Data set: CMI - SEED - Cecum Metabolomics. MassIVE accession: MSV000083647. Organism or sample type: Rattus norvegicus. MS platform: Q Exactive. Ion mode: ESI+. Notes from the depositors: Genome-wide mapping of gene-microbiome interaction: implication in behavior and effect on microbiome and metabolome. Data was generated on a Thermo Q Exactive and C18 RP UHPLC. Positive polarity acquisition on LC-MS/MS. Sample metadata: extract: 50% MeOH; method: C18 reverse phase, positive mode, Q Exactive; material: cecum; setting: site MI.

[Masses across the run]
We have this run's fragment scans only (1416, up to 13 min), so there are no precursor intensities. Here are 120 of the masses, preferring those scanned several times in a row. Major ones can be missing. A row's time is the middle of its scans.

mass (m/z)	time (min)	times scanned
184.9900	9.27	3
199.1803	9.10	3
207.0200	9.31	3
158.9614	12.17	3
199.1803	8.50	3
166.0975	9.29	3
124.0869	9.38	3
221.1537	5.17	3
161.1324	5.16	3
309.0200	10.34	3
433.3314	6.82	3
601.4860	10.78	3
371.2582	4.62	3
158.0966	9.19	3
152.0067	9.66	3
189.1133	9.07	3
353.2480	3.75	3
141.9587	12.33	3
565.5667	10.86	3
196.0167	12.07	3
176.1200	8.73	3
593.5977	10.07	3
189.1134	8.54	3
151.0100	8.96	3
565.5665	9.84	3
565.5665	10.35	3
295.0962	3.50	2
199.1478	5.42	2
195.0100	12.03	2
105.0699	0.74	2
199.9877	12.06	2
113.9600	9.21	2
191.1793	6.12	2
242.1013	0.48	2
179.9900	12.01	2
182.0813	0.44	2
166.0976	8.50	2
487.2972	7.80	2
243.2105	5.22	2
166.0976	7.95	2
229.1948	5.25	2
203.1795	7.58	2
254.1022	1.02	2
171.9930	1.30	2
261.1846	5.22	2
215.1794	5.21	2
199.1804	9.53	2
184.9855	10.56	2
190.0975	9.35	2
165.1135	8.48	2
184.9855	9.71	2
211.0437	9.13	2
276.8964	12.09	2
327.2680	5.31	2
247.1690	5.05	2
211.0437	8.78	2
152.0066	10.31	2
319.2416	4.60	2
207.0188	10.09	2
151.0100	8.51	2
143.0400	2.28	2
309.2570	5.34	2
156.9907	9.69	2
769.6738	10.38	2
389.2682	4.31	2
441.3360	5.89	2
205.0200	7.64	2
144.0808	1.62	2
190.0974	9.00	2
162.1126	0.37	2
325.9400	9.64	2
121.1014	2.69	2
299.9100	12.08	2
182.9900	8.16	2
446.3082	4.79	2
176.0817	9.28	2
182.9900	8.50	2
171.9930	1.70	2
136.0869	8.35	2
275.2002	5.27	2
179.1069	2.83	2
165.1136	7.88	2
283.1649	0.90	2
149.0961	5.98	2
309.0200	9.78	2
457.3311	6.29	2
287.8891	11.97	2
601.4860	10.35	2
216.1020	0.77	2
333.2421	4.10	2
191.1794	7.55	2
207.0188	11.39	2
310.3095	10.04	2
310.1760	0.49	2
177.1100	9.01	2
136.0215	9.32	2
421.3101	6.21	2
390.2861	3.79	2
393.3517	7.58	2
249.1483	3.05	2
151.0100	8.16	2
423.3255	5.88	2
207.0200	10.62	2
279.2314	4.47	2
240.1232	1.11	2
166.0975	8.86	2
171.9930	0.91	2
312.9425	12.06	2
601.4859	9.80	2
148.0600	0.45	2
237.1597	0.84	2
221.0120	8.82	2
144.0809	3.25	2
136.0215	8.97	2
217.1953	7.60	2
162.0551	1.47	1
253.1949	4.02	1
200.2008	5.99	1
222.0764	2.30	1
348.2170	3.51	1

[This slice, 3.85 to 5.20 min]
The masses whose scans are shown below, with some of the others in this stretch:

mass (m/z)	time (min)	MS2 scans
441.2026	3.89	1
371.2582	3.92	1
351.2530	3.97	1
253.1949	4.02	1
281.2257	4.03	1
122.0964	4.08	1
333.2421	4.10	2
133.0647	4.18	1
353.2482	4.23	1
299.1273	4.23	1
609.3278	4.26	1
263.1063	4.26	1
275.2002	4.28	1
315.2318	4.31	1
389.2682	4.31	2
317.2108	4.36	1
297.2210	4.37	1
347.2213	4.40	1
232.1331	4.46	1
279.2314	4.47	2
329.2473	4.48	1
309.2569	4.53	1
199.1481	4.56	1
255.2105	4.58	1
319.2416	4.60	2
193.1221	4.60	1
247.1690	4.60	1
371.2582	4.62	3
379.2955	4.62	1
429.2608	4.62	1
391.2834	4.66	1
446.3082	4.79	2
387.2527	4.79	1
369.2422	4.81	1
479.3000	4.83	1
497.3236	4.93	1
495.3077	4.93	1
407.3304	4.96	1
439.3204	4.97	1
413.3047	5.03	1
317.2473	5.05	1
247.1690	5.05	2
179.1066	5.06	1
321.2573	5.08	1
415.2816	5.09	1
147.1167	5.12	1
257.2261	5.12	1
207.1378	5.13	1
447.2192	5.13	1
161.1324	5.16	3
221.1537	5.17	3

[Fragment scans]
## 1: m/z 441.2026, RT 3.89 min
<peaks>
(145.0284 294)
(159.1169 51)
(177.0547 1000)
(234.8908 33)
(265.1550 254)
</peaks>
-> Tentatively Diferuloyl putrescine, COc1cc(C=CC(=O)NCCCCNC(=O)C=Cc2ccc(O)c(OC)c2)ccc1O (C24H28N2O6, [M+H]+). Likely class: Cinnamic acids and derivatives.
Possible structures for C24H28N2O6 [M+H]+ (probability):
57% Diferuloyl putrescine, COc1cc(C=CC(=O)NCCCCNC(=O)C=Cc2ccc(O)c(OC)c2)ccc1O
5% COc1cc(C=CC(=O)N(CCCCN)C(=O)C=Cc2ccc(O)c(OC)c2)ccc1O
38% none of these
Annotated peaks:
145.0284 C9H5O2+
159.1169 C12H15+
177.0547 C10H9O3+
265.1550 C14H21N2O3+

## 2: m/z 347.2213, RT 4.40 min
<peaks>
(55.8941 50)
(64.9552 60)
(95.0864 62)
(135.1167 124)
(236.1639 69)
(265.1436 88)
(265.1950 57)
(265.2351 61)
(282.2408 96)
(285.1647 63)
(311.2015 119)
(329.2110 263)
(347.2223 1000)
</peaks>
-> Ion formula C21H31O4+; adduct and structure open.
Possible structures (probability):
23% Tetrahydrocortisone, CC12CCC(O)CC1CCC1C2C(=O)CC2(C)C1CCC2(O)C(=O)CO as [M+H-H2O]+
7% Cannabitriol, CCCCCc1cc(O)c2c(c1)OC(C)(C)C1=C2C(O)C(C)(O)CC1 as [M+H]+
70% none of these
Annotated peaks:
95.0864 C7H11+
135.1167 C10H15+
265.1436 C15H21O4+ (C6H10 lost)
265.1950 C20H25+
311.2015 C21H27O2+ (2 H2O lost)
329.2110 C21H29O3+ (H2O lost)
347.2223 C21H31O4+ (precursor)

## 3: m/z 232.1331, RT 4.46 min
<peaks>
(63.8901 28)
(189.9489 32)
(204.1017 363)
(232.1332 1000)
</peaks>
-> Ion C14H18NO2+, likely [M+H]+ of C14H17NO2; structure open.
Annotated peaks:
204.1017 C12H14NO2+ (C2H4 lost)
232.1332 C14H18NO2+ (precursor)

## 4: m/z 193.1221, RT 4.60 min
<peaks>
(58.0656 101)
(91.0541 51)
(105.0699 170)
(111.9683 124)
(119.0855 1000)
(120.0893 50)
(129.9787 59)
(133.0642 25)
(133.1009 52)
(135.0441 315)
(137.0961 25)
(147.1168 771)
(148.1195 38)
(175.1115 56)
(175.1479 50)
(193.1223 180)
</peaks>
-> Ion formula C12H17O2+; adduct and structure open.
Annotated peaks:
91.0541 C7H7+
105.0699 C8H9+ (C4H8O2 lost)
119.0855 C9H11+ (C3H6O2 lost)
133.1009 C10H13+ (C2H4O2 lost)
135.0441 C8H7O2+ (C4H10 lost)
147.1168 C11H15+ (CH2O2 lost)
175.1115 C12H15O+ (H2O lost)

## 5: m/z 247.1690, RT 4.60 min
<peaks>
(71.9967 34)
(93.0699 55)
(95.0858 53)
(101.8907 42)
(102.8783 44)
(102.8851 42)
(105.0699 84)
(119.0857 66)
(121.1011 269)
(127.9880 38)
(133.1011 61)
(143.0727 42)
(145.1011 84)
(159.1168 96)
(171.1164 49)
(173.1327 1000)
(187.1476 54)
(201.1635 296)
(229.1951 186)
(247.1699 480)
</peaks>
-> Ion formula C16H23O2+; adduct and structure open.
Annotated peaks:
93.0699 C7H9+
95.0858 C7H11+
105.0699 C8H9+
119.0857 C9H11+
121.1011 C9H13+
133.1011 C10H13+
145.1011 C11H13+
159.1168 C12H15+ (C4H8O2 lost)
171.1164 C13H15+ (C3H8O2 lost)
173.1327 C13H17+ (C3H6O2 lost)
187.1476 C14H19+ (C2H4O2 lost)
201.1635 C15H21+ (CH2O2 lost)
247.1699 C16H23O2+ (precursor)

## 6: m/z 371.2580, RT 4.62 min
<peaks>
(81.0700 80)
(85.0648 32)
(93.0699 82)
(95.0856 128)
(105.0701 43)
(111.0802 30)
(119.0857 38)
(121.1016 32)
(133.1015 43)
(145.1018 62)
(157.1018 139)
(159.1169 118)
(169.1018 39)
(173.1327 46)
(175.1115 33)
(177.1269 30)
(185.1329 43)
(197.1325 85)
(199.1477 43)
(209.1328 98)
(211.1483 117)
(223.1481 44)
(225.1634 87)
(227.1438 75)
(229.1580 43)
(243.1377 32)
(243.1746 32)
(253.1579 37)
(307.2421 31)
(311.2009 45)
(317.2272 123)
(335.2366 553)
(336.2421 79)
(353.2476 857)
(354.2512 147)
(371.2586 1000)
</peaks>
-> Ion formula C24H35O3+; adduct and structure open. Likely class: Steroids and steroid derivatives.
Annotated peaks:
81.0700 C6H9+
93.0699 C7H9+
95.0856 C7H11+
105.0701 C8H9+
119.0857 C9H11+
133.1015 C10H13+
145.1018 C11H13+
157.1018 C12H13+
159.1169 C12H15+
169.1018 C13H13+
173.1327 C13H17+
185.1329 C14H17+
197.1325 C15H17+
199.1477 C15H19+
209.1328 C16H17+
211.1483 C16H19+
223.1481 C17H19+
225.1634 C17H21+
227.1438 C16H19O+
229.1580 C16H21O+
253.1579 C18H21O+
311.2009 C21H27O2+ (C3H8O lost)
317.2272 C24H29+ (3 H2O lost)
335.2366 C24H31O+ (2 H2O lost)
353.2476 C24H33O2+ (H2O lost)
371.2586 C24H35O3+ (precursor)

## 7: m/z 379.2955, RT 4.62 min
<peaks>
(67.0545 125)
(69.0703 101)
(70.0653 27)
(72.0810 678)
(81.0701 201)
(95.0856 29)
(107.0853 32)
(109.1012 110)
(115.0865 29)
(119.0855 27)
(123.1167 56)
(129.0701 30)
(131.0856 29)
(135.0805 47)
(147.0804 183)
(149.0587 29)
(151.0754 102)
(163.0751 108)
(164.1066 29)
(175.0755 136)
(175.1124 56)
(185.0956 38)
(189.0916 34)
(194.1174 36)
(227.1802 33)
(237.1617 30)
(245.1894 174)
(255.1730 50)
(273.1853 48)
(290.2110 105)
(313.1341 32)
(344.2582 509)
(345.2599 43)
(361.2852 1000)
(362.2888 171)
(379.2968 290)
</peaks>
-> Ion C22H39N2O3+, likely [M+H]+ of C22H38N2O3; structure open.
Annotated peaks:
67.0545 C5H7+
69.0703 C5H9+
72.0810 C4H10N+
81.0701 C6H9+
109.1012 C8H13+
123.1167 C9H15+
135.0805 C9H11O+
147.0804 C10H11O+
151.0754 C9H11O2+
163.0751 C10H11O2+
175.0755 C11H11O2+
175.1124 C12H15O+
245.1894 C17H25O+
290.2110 C18H28NO2+ (C4H11NO lost)
344.2582 C22H34NO2+ (H2O + NH3 lost)
361.2852 C22H37N2O2+ (H2O lost)
379.2968 C22H39N2O3+ (precursor)

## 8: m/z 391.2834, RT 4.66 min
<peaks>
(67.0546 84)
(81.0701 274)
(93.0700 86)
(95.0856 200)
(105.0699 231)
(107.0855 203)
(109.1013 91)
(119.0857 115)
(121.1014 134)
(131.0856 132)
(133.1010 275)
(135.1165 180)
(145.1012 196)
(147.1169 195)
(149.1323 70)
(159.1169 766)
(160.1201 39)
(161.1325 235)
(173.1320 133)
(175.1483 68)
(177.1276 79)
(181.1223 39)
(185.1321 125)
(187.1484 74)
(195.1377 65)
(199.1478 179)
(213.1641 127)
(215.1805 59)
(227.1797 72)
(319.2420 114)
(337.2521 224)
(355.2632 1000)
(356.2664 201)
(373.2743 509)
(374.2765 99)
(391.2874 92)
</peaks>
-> Ion C24H39O4+, likely [M+H]+ of C24H38O4; structure open. Likely class: Steroids and steroid derivatives.
Possible structures for C24H38O4 [M+H]+ (probability):
9% CC(CCC(=O)O)C1CCC2C3CC(=O)C4CC(O)CCC4(C)C3CCC12C
5% 3beta,7beta-Dihydroxychol-5-en-24-oic Acid, CC(CCC(=O)O)C1CCC2C3C(O)C=C4CC(O)CCC4(C)C3CCC12C
86% none of these
Annotated peaks:
67.0546 C5H7+
81.0701 C6H9+
93.0700 C7H9+
95.0856 C7H11+
105.0699 C8H9+
107.0855 C8H11+
109.1013 C8H13+
119.0857 C9H11+
121.1014 C9H13+
131.0856 C10H11+
133.1010 C10H13+
135.1165 C10H15+
145.1012 C11H13+
147.1169 C11H15+
149.1323 C11H17+
159.1169 C12H15+
161.1325 C12H17+
173.1320 C13H17+
175.1483 C13H19+
177.1276 C12H17O+
185.1321 C14H17+
187.1484 C14H19+
195.1377 C12H19O2+
199.1478 C15H19+
213.1641 C16H21+
227.1797 C17H23+
319.2420 C24H31+
337.2521 C24H33O+ (3 H2O lost)
355.2632 C24H35O2+ (2 H2O lost)
373.2743 C24H37O3+ (H2O lost)
391.2874 C24H39O4+ (precursor)

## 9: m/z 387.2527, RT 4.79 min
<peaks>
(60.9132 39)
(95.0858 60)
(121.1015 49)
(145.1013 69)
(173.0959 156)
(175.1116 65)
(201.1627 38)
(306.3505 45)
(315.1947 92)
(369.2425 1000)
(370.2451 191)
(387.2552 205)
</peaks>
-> Ion formula C24H35O4+; adduct and structure open. Likely class: Steroids and steroid derivatives.
Annotated peaks:
95.0858 C7H11+
121.1015 C9H13+
145.1013 C11H13+
173.0959 C12H13O+
175.1116 C12H15O+
315.1947 C20H27O3+ (C4H8O lost)
369.2425 C24H33O3+ (H2O lost)
387.2552 C24H35O4+ (precursor)

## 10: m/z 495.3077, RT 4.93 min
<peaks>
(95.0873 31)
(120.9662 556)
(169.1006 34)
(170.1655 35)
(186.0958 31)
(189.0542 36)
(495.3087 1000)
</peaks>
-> Ion formula C29H44NaO5+; adduct and structure open. Another ion of the same compound would help confirm this.

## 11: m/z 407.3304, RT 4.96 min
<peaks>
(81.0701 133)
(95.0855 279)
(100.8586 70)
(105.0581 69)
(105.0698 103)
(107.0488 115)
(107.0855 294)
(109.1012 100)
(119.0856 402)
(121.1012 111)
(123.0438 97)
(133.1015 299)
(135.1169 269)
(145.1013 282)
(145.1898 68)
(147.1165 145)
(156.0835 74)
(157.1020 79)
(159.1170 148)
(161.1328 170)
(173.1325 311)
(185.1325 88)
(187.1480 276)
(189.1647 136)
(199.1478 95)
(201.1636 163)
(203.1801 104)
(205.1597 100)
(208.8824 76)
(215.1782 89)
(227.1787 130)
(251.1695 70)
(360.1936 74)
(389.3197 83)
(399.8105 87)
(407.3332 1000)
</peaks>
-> Ion formula C29H43O+; adduct and structure open.
Annotated peaks:
81.0701 C6H9+
95.0855 C7H11+
105.0698 C8H9+
107.0488 C7H7O+
107.0855 C8H11+
109.1012 C8H13+
119.0856 C9H11+
121.1012 C9H13+
133.1015 C10H13+
135.1169 C10H15+
145.1013 C11H13+
147.1165 C11H15+
157.1020 C12H13+
159.1170 C12H15+
161.1328 C12H17+
173.1325 C13H17+
185.1325 C14H17+
187.1480 C14H19+
189.1647 C14H21+
199.1478 C15H19+
201.1636 C15H21+
203.1801 C15H23+
205.1597 C14H21O+
227.1787 C17H23+
389.3197 C29H41+ (H2O lost)
407.3332 C29H43O+ (precursor)

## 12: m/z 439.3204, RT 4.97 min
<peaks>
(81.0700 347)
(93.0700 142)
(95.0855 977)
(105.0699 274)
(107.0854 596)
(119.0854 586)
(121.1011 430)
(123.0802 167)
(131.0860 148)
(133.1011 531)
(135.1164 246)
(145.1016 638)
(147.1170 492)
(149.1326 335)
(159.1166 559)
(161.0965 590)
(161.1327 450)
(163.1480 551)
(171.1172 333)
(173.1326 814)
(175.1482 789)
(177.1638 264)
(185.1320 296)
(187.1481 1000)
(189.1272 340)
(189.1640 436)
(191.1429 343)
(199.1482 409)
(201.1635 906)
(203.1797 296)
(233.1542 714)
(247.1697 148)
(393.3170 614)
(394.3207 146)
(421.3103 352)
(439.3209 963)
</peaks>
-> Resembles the [M+H-H2O]+ spectrum of 3-Hydroxy-11-ursen-28,13-olide (CC1CCC23CCC4(C)C5(C)CCC6C(C)(C)C(O)CCC6(C)C5C=CC4(OC2=O)C3C1C, m/z 437.3414); the precursor differs by +O -CH2. Ion formula C29H43O3+. The link is tentative.
Annotated peaks:
81.0700 C6H9+
93.0700 C7H9+
95.0855 C7H11+
105.0699 C8H9+
107.0854 C8H11+
119.0854 C9H11+
121.1011 C9H13+
123.0802 C8H11O+
131.0860 C10H11+
133.1011 C10H13+
135.1164 C10H15+
145.1016 C11H13+
147.1170 C11H15+
149.1326 C11H17+
159.1166 C12H15+
161.0965 C11H13O+
161.1327 C12H17+
163.1480 C12H19+
171.1172 C13H15+
173.1326 C13H17+
175.1482 C13H19+
177.1638 C13H21+
185.1320 C14H17+
187.1481 C14H19+
189.1272 C13H17O+
189.1640 C14H21+
191.1429 C13H19O+
199.1482 C15H19+
201.1635 C15H21+
203.1797 C15H23+
247.1697 C16H23O2+
439.3209 C29H43O3+ (precursor)

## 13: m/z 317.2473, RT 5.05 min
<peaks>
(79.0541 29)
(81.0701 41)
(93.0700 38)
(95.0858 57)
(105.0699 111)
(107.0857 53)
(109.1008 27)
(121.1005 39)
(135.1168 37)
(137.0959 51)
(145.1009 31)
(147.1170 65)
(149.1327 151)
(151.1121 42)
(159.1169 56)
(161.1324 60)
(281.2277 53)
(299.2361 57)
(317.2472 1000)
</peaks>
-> Ion C21H33O2+, likely [M+H]+ of C21H32O2; structure open. Likely class: Steroids and steroid derivatives.
Annotated peaks:
79.0541 C6H7+
81.0701 C6H9+
93.0700 C7H9+
95.0858 C7H11+
105.0699 C8H9+
107.0857 C8H11+
109.1008 C8H13+
121.1005 C9H13+
135.1168 C10H15+
137.0959 C9H13O+
145.1009 C11H13+
147.1170 C11H15+
149.1327 C11H17+
151.1121 C10H15O+
159.1169 C12H15+
161.1324 C12H17+
299.2361 C21H31O+ (H2O lost)
317.2472 C21H33O2+ (precursor)

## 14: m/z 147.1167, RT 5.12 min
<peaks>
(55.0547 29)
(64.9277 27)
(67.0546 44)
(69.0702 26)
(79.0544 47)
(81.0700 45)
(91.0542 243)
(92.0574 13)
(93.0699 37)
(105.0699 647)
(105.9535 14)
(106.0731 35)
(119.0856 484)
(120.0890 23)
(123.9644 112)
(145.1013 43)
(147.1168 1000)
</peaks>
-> Ion formula C11H15+; adduct and structure open.
Annotated peaks:
55.0547 C4H7+ (C7H8 lost)
67.0546 C5H7+ (C6H8 lost)
69.0702 C5H9+ (C6H6 lost)
79.0544 C6H7+ (C5H8 lost)
81.0700 C6H9+ (C5H6 lost)
91.0542 C7H7+ (C4H8 lost)
93.0699 C7H9+ (C4H6 lost)
105.0699 C8H9+ (C3H6 lost)
119.0856 C9H11+ (C2H4 lost)
147.1168 C11H15+ (precursor)

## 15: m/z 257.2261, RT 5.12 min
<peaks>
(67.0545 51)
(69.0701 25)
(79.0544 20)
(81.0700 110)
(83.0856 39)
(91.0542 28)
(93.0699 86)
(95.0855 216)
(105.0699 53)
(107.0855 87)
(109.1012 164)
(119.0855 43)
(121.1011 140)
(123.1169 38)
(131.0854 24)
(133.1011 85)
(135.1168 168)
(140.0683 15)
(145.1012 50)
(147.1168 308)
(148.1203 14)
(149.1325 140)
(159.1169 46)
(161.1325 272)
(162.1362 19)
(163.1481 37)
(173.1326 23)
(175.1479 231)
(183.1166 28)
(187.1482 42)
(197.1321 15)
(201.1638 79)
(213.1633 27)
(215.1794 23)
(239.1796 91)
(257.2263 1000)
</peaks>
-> Ion formula C19H29+; adduct and structure open. Likely class: Steroids and steroid derivatives.
Possible structures (probability):
17% Androstane-3,17-diol, CC12CCC3C(CCC4CC(O)CCC43C)C1CCC2O as [M+H-2H2O]+
9% CC12CCCC1C1CC=C3CC(O)CCC3(C)C1CC2 as [M+H-H2O]+
9% CC12CCCC=C1CCC1C2CCC2(C)C(O)CCC12 as [M+H-H2O]+
65% none of these
Annotated peaks:
67.0545 C5H7+
69.0701 C5H9+
79.0544 C6H7+
81.0700 C6H9+
83.0856 C6H11+
91.0542 C7H7+
93.0699 C7H9+
95.0855 C7H11+
105.0699 C8H9+
107.0855 C8H11+
109.1012 C8H13+
119.0855 C9H11+
121.1011 C9H13+
123.1169 C9H15+
131.0854 C10H11+
133.1011 C10H13+
135.1168 C10H15+
145.1012 C11H13+
147.1168 C11H15+
149.1325 C11H17+
159.1169 C12H15+ (C7H14 lost)
161.1325 C12H17+ (C7H12 lost)
163.1481 C12H19+ (C7H10 lost)
173.1326 C13H17+ (C6H12 lost)
175.1479 C13H19+ (C6H10 lost)
187.1482 C14H19+ (C5H10 lost)
201.1638 C15H21+ (C4H8 lost)
213.1633 C16H21+ (C3H8 lost)
215.1794 C16H23+ (C3H6 lost)
257.2263 C19H29+ (precursor)

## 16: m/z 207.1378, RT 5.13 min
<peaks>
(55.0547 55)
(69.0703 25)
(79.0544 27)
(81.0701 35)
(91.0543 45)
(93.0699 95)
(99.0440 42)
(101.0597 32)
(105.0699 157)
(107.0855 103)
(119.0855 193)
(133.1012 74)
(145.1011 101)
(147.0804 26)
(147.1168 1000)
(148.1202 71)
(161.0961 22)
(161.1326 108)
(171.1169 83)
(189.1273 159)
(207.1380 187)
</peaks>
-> Ion formula C13H19O2+; adduct and structure open.
Annotated peaks:
55.0547 C4H7+
91.0543 C7H7+
93.0699 C7H9+
99.0440 C5H7O2+
105.0699 C8H9+
107.0855 C8H11+
119.0855 C9H11+ (C4H8O2 lost)
133.1012 C10H13+ (C3H6O2 lost)
145.1011 C11H13+ (C2H6O2 lost)
147.1168 C11H15+ (C2H4O2 lost)
161.1326 C12H17+ (CH2O2 lost)
171.1169 C13H15+ (2 H2O lost)
189.1273 C13H17O+ (H2O lost)
207.1380 C13H19O2+ (precursor)

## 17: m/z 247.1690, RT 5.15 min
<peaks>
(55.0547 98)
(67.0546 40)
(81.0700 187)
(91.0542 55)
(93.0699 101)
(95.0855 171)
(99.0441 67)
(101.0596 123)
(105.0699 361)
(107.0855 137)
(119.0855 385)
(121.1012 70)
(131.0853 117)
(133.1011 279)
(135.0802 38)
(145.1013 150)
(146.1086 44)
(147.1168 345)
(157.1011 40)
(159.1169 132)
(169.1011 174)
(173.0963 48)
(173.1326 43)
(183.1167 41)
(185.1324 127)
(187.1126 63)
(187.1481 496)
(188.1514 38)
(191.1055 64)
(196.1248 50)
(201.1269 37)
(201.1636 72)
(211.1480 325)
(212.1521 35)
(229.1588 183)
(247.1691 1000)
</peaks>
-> Ion formula C16H23O2+; adduct and structure open.
Annotated peaks:
55.0547 C4H7+
67.0546 C5H7+
81.0700 C6H9+
91.0542 C7H7+
93.0699 C7H9+
95.0855 C7H11+
99.0441 C5H7O2+
101.0596 C5H9O2+
105.0699 C8H9+
107.0855 C8H11+
119.0855 C9H11+
121.1012 C9H13+
131.0853 C10H11+
133.1011 C10H13+
135.0802 C9H11O+
145.1013 C11H13+
147.1168 C11H15+
157.1011 C12H13+ (C4H10O2 lost)
159.1169 C12H15+ (C4H8O2 lost)
169.1011 C13H13+
173.0963 C12H13O+ (C4H10O lost)
173.1326 C13H17+ (C3H6O2 lost)
183.1167 C14H15+
185.1324 C14H17+ (C2H6O2 lost)
187.1126 C13H15O+ (C3H8O lost)
187.1481 C14H19+ (C2H4O2 lost)
196.1248 C15H16+•
201.1269 C14H17O+ (C2H6O lost)
201.1636 C15H21+ (CH2O2 lost)
211.1480 C16H19+ (2 H2O lost)
229.1588 C16H21O+ (H2O lost)
247.1691 C16H23O2+ (precursor)

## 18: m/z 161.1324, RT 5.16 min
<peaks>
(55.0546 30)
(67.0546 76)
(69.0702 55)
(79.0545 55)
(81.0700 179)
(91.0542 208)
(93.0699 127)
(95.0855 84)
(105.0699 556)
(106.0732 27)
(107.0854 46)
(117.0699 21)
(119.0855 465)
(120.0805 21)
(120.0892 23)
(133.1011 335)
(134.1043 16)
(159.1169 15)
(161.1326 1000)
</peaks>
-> Ion formula C12H17+; adduct and structure open.
Annotated peaks:
55.0546 C4H7+
67.0546 C5H7+ (C7H10 lost)
69.0702 C5H9+ (C7H8 lost)
79.0545 C6H7+ (C6H10 lost)
81.0700 C6H9+ (C6H8 lost)
91.0542 C7H7+ (C5H10 lost)
93.0699 C7H9+ (C5H8 lost)
95.0855 C7H11+ (C5H6 lost)
105.0699 C8H9+ (C4H8 lost)
107.0854 C8H11+ (C4H6 lost)
119.0855 C9H11+ (C3H6 lost)
133.1011 C10H13+ (C2H4 lost)
161.1326 C12H17+ (precursor)

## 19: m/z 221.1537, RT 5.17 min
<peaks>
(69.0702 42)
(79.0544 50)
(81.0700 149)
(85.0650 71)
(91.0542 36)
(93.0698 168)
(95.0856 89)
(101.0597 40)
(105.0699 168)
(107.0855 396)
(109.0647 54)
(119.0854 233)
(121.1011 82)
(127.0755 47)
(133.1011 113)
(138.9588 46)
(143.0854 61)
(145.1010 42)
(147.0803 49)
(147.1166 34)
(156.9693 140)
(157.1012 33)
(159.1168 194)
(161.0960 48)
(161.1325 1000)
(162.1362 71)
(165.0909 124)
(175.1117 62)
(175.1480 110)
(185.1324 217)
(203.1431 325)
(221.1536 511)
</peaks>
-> Ion formula C14H21O2+; adduct and structure open.
Annotated peaks:
69.0702 C5H9+
79.0544 C6H7+
81.0700 C6H9+
85.0650 C5H9O+
93.0698 C7H9+
95.0856 C7H11+
101.0597 C5H9O2+
105.0699 C8H9+
107.0855 C8H11+
109.0647 C7H9O+
119.0854 C9H11+
121.1011 C9H13+
127.0755 C7H11O2+ (C7H10 lost)
133.1011 C10H13+ (C4H8O2 lost)
143.0854 C11H11+
145.1010 C11H13+ (C3H8O2 lost)
147.0803 C10H11O+ (C4H10O lost)
159.1168 C12H15+ (C2H6O2 lost)
161.0960 C11H13O+ (C3H8O lost)
161.1325 C12H17+ (C2H4O2 lost)
165.0909 C10H13O2+ (C4H8 lost)
175.1117 C12H15O+ (C2H6O lost)
175.1480 C13H19+ (CH2O2 lost)
185.1324 C14H17+ (2 H2O lost)
203.1431 C14H19O+ (H2O lost)
221.1536 C14H21O2+ (precursor)

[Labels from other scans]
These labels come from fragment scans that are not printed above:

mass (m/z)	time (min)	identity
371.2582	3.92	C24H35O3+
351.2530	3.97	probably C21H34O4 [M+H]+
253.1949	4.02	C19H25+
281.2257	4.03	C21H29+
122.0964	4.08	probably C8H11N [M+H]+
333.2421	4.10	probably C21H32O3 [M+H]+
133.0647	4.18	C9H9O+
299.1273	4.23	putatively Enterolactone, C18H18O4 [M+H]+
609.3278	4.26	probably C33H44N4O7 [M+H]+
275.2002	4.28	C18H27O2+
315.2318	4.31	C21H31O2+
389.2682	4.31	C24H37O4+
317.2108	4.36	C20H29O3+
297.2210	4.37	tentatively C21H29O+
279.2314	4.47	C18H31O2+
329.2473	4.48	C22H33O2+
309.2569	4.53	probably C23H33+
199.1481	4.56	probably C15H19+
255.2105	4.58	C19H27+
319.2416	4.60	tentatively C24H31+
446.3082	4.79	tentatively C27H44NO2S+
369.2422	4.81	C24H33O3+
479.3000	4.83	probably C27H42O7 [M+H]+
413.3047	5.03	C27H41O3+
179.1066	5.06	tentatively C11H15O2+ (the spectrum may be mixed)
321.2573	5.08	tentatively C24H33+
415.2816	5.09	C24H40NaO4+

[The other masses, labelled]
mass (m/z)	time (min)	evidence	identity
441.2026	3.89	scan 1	tentatively Diferuloyl putrescine, C24H28N2O6 [M+H]+
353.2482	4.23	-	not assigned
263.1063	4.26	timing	probably [M+H-2H2O]+ of the molecule that gives 299.1273 (putatively Enterolactone)
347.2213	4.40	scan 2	C21H31O4+
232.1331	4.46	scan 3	probably C14H17NO2 [M+H]+
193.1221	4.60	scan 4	C12H17O2+
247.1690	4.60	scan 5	C16H23O2+
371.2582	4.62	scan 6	C24H35O3+
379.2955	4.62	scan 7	probably C22H38N2O3 [M+H]+
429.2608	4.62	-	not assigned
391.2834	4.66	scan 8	probably C24H38O4 [M+H]+
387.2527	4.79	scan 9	C24H35O4+
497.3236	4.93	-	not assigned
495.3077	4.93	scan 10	probably C29H44NaO5+
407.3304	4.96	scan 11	C29H43O+
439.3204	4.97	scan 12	C29H43O3+
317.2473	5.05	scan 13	probably C21H32O2 [M+H]+
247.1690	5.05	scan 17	C16H23O2+
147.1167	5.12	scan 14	C11H15+
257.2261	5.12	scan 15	C19H29+
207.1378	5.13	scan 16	C13H19O2+
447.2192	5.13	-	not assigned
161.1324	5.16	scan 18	C12H17+
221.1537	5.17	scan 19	C14H21O2+

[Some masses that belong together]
- At 4.23 min, 2 masses probably come from one molecule, putatively Enterolactone (C18H18O4): 299.1273 [M+H]+ and 263.1063 [M+H-2H2O]+.